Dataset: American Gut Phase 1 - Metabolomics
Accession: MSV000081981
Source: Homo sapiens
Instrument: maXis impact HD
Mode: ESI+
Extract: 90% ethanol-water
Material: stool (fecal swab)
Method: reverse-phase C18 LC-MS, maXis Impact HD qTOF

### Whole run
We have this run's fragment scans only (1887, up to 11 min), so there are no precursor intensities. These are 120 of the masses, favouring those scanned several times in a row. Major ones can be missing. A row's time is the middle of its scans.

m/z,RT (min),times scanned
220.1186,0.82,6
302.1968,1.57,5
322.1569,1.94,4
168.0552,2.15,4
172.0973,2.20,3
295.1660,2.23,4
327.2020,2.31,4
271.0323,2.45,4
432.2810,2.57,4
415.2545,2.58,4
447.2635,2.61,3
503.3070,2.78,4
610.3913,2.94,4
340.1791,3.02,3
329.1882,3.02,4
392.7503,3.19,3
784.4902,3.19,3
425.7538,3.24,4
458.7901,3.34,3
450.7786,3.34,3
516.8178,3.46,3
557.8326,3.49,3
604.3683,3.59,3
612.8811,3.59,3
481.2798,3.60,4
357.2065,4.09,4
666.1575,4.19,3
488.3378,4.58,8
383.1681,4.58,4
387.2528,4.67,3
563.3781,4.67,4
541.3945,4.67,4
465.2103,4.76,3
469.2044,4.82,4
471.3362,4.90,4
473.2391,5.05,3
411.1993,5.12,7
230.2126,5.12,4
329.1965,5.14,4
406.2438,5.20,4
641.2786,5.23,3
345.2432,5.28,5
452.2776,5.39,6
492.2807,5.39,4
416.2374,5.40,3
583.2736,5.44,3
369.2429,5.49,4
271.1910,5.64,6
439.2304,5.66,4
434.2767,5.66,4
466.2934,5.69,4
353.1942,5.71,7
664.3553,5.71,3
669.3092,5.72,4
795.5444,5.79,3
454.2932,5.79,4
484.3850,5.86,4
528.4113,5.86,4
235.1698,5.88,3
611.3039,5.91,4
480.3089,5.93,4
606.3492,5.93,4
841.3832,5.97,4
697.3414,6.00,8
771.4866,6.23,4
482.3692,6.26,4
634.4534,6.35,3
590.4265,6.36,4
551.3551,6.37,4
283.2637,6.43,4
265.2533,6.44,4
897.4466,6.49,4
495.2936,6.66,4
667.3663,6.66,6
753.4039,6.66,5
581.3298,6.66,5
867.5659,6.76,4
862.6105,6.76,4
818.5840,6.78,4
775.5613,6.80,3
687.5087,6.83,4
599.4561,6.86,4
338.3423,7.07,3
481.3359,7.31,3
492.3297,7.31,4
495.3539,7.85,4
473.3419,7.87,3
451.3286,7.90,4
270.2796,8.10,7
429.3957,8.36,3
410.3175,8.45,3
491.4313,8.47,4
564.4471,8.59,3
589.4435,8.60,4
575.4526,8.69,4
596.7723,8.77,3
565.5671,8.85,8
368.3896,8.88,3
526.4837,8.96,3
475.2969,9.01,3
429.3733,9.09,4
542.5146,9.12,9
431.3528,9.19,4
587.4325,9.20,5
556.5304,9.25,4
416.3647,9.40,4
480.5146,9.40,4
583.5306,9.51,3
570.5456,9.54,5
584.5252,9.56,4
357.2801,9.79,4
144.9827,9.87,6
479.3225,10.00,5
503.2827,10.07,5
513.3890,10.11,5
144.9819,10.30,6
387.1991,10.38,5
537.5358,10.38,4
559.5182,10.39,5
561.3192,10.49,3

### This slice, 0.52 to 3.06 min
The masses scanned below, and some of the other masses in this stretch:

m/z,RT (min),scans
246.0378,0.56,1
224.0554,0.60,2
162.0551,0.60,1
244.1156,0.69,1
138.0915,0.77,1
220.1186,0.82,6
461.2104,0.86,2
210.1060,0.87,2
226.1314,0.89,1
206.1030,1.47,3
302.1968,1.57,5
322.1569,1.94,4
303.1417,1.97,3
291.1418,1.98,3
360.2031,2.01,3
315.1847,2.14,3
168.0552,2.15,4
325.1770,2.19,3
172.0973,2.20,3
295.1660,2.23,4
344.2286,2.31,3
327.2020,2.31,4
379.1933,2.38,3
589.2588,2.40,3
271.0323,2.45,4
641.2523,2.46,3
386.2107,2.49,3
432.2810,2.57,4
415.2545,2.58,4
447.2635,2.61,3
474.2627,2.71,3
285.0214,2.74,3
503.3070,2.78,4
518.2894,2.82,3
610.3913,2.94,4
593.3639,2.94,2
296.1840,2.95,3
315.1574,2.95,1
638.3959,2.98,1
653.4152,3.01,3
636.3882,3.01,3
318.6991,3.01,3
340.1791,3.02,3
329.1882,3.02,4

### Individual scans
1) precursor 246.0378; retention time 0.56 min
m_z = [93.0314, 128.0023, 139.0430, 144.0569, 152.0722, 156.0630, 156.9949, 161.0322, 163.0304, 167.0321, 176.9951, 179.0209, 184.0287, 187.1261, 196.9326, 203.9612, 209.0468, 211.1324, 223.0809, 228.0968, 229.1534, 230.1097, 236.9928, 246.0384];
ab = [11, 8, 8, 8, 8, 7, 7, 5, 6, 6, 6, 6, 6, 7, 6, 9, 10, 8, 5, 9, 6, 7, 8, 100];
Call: Tentative composition C10H9NNaO5+. Another ion of the same compound would help confirm this.

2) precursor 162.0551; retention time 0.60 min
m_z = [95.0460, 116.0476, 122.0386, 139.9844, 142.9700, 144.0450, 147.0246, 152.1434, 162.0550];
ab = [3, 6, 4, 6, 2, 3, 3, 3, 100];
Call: Tentative composition C9H8NO2+.

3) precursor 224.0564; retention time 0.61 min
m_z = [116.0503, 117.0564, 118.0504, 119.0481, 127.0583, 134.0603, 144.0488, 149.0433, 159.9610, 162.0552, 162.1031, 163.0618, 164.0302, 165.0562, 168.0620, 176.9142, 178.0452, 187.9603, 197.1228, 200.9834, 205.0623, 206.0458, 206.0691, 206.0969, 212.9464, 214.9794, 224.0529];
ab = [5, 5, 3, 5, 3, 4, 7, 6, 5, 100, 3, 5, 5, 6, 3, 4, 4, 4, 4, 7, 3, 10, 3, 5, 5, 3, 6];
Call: Likely formula C10H9NO5 ([M+H]+, ion C10H10NO5+). This scan alone may not settle the call.
Annotated peaks:
m/z 119.0481 C8H7O+ (loss of C2H3NO4)
m/z 134.0603 C8H8NO+ (loss of C2H2O4)
m/z 162.0552 C9H8NO2+ (loss of CH2O3)
m/z 224.0529 C10H10NO5+ (precursor)
Possible structures for C10H9NO5 [M+H]+ (probability):
0.36 2,3-dihydro-3,5-dihydroxy-2-oxo-3-indoleacetic acid, O=C(O)CC1(O)C(=O)Nc2ccc(O)cc21
0.04 CC1(OC(=O)O)CC2=CC(=O)C(=O)C=C2N1
0.03 4,6-dihydroxy-2-oxo-1,3-dihydroquinoline-4-carboxylic acid, O=C1CC(O)(C(=O)O)c2cc(O)ccc2N1
0.57 not listed

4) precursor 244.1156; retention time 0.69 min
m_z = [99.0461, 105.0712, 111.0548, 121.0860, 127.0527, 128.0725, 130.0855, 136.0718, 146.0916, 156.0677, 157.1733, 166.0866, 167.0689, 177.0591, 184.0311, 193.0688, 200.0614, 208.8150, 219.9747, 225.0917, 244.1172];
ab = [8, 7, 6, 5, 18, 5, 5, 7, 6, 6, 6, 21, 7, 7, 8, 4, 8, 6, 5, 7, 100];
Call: Low-mass fragments fit 121.0860 C5H13O3+, 111.0548 C5H7N2O+.

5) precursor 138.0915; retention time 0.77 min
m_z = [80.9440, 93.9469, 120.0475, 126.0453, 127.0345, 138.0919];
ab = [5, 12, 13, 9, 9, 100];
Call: The ion is C8H12NO+.

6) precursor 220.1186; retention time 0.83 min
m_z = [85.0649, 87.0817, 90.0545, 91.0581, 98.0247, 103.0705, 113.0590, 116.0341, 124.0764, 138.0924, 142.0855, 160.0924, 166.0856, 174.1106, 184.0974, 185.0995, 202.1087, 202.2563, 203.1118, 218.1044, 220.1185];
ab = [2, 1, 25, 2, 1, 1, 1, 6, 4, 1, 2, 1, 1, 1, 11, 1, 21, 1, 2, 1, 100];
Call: C9H17NO5, seen as [M+H]+. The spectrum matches pantothenic acid, CC(C)(CO)C(O)C(=O)NCCC(=O)O (MSI level 2).
Annotated peaks:
m/z 85.0649 C5H9O+ (loss of C4H9NO4)
m/z 90.0545 C3H8NO2+ (loss of C6H10O3)
m/z 116.0341 C4H6NO3+ (*C(=O)NCCC(=O)O)
m/z 124.0764 C7H10NO+
m/z 142.0855 C7H12NO2+ (loss of C2H6O3)
m/z 166.0856 C9H12NO2+ (loss of 3 H2O)
m/z 184.0974 C9H14NO3+ (loss of 2 H2O)
m/z 220.1185 C9H18NO5+ (precursor)

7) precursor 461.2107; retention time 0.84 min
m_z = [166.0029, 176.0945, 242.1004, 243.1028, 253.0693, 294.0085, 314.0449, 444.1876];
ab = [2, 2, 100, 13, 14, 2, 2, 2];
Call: Appears at about the same time as scan 6, and together they fit one molecule, C9H17NO5, as [M+H]+ there and [2M+Na]+ here. That would make the ion C18H34N2NaO10+.

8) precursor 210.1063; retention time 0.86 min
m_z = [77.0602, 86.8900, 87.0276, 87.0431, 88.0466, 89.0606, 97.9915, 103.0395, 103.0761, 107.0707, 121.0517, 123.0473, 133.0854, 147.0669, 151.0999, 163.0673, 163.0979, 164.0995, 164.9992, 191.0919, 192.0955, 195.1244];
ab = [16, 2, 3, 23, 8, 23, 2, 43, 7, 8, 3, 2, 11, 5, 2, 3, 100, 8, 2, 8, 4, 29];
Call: No annotation.

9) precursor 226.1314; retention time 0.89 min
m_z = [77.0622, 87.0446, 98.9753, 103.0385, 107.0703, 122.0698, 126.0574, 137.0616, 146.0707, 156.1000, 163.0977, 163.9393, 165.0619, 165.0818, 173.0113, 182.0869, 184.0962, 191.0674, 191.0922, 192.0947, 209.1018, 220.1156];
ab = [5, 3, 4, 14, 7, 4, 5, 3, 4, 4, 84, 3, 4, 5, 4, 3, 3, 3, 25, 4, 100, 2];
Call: Unassigned.

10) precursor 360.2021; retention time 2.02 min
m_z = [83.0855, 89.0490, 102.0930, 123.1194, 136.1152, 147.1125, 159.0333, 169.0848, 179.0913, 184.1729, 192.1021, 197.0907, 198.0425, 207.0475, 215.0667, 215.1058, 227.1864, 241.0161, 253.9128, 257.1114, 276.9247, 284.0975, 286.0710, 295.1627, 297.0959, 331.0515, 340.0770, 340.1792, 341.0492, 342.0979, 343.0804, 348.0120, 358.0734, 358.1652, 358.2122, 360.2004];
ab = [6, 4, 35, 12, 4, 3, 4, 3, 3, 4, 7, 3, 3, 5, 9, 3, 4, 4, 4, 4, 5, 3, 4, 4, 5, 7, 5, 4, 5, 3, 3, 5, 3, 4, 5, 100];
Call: Low-mass fragments fit 147.1125 C6H15N2O2+, 83.0855 C6H11+.

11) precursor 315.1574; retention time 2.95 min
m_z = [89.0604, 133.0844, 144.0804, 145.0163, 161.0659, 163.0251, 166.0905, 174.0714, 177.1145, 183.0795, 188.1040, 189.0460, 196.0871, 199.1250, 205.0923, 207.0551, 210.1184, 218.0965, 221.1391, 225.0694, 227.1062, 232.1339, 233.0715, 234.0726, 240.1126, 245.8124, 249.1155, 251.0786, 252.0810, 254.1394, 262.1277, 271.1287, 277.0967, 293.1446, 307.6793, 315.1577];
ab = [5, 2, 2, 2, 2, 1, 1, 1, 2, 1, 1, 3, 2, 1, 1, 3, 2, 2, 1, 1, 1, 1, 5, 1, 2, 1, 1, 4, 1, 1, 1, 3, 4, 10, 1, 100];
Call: Tentative composition C19H23O4+. This scan alone may not settle the call.

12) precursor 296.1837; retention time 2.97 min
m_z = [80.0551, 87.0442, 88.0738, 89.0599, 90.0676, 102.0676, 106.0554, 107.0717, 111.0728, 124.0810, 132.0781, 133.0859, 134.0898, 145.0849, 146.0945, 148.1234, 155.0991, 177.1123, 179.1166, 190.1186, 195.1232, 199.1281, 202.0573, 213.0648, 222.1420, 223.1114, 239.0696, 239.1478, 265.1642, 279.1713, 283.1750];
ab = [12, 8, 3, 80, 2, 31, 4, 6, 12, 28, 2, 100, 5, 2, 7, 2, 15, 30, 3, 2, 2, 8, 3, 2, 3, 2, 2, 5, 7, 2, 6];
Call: Low-mass fragments fit 89.0599 C4H9O2+, 87.0442 C4H7O2+. Often a marker: 89.0599 (polyethylene glycol unit); isomers are possible. Formula candidates: C16H26NO4+, score 0.21.

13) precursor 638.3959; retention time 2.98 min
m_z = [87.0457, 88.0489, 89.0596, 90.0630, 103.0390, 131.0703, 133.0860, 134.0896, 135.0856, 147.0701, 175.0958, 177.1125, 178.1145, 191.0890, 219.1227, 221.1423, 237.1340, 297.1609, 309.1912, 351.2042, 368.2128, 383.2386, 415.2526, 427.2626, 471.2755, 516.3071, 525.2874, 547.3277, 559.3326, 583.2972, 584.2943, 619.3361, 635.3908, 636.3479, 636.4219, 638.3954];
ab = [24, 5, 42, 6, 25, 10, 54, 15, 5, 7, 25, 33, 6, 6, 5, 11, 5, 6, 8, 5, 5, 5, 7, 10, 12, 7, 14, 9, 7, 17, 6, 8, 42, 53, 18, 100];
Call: Tentative composition C27H60NO15+. This scan alone may not settle the call.

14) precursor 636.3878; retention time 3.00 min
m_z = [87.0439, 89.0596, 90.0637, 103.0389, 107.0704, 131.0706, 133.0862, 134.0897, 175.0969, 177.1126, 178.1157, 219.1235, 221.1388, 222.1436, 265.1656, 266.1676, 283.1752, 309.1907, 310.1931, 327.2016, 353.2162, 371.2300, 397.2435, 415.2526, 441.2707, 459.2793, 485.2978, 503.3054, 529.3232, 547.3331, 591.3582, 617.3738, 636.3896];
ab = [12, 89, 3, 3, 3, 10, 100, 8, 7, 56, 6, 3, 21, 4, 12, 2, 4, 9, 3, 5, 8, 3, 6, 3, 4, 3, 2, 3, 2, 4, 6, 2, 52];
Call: Low-mass fragments fit 131.0706 C6H11O3+, 89.0596 C4H9O2+, 87.0439 C4H7O2+. Often a marker: 89.0596 (polyethylene glycol unit); isomers are possible.

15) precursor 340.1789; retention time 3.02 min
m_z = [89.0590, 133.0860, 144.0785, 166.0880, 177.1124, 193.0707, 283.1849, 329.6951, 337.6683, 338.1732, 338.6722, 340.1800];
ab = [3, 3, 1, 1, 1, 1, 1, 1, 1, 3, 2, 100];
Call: Low-mass fragments fit 89.0590 C4H9O2+. Often a marker: 89.0590 (polyethylene glycol unit); isomers are possible.

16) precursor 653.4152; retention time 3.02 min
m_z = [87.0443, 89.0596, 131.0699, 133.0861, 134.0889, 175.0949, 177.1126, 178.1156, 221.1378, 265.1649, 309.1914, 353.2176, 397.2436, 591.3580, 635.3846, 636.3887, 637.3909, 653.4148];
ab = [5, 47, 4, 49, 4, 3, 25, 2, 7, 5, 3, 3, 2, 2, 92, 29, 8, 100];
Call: Low-mass fragments fit 89.0596 C4H9O2+, 87.0443 C4H7O2+. Often a marker: 89.0596 (polyethylene glycol unit); isomers are possible.

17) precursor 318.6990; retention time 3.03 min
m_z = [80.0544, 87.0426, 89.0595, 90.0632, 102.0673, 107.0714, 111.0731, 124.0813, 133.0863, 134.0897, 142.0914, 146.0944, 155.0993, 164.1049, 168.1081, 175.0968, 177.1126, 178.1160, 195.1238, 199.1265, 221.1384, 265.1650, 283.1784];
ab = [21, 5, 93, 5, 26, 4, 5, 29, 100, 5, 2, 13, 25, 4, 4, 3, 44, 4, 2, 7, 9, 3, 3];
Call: Low-mass fragments fit 89.0595 C4H9O2+. Often a marker: 89.0595 (polyethylene glycol unit); isomers are possible.

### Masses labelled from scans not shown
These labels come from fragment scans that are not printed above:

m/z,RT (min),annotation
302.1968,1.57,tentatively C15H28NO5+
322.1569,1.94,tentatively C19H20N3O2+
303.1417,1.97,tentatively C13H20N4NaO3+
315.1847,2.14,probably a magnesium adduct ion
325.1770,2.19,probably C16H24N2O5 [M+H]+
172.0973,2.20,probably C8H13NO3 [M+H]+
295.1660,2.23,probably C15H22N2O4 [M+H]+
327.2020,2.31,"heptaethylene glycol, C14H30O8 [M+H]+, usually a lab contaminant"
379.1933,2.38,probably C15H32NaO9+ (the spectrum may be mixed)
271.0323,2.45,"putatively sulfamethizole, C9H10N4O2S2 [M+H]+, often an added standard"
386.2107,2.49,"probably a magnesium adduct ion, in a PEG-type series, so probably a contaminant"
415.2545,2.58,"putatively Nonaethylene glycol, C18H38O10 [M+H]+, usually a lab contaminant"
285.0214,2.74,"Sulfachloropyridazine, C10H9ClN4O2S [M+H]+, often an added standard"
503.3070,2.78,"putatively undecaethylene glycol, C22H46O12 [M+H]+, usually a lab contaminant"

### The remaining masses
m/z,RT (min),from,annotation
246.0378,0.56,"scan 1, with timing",probably [M+Na]+ of the molecule that gives 224.0554 (C10H9NO5)
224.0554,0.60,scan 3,probably C10H9NO5 [M+H]+
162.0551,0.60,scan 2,tentatively C9H8NO2+
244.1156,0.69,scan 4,no label
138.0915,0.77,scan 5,probably C8H12NO+
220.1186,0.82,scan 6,"putatively pantothenic acid, C9H17NO5 [M+H]+"
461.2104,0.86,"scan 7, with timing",probably [2M+Na]+ of the molecule that gives 220.1186 (putatively pantothenic acid)
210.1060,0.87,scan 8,no label
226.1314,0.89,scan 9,no label
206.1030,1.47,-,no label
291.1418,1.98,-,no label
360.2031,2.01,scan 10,no label
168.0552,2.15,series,"likely a PEG-type polymer or detergent, one of a series 44.026 Da apart in neutral mass"
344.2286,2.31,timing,"probably [M+NH4]+ of the molecule that gives 327.2020 (heptaethylene glycol), usually a lab contaminant"
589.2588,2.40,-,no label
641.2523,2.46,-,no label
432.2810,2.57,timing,"probably [M+NH4]+ of the molecule that gives 415.2545 (putatively Nonaethylene glycol), usually a lab contaminant"
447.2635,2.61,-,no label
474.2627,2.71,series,"likely a PEG-type polymer or detergent, one of a series 44.026 Da apart in neutral mass"
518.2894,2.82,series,"likely a PEG-type polymer or detergent, one of a series 44.026 Da apart in neutral mass"
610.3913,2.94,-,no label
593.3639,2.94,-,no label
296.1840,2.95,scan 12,no label
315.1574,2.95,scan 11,tentatively C19H23O4+
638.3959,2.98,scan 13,tentatively C27H60NO15+
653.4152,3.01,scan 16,no label
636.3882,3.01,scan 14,no label
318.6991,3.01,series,"likely a PEG-type polymer or detergent, one of a series 44.026 Da apart in neutral mass"
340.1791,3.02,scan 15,no label
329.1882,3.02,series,"likely a PEG-type polymer or detergent, one of a series 44.026 Da apart in neutral mass"

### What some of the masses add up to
- At 0.60 min, 2 masses probably come from one molecule, C10H9NO5: 224.0554 [M+H]+ and 246.0378 [M+Na]+.
- At 0.82 min, 2 masses probably come from one molecule, putatively pantothenic acid (C9H17NO5): 220.1186 [M+H]+ and 461.2104 [2M+Na]+.
- At 2.31 min, 2 masses probably come from one molecule, heptaethylene glycol (C14H30O8), usually a lab contaminant: 327.2020 [M+H]+ and 344.2286 [M+NH4]+.
- At 2.58 min, 2 masses probably come from one molecule, putatively Nonaethylene glycol (C18H38O10), usually a lab contaminant: 415.2545 [M+H]+ and 432.2810 [M+NH4]+.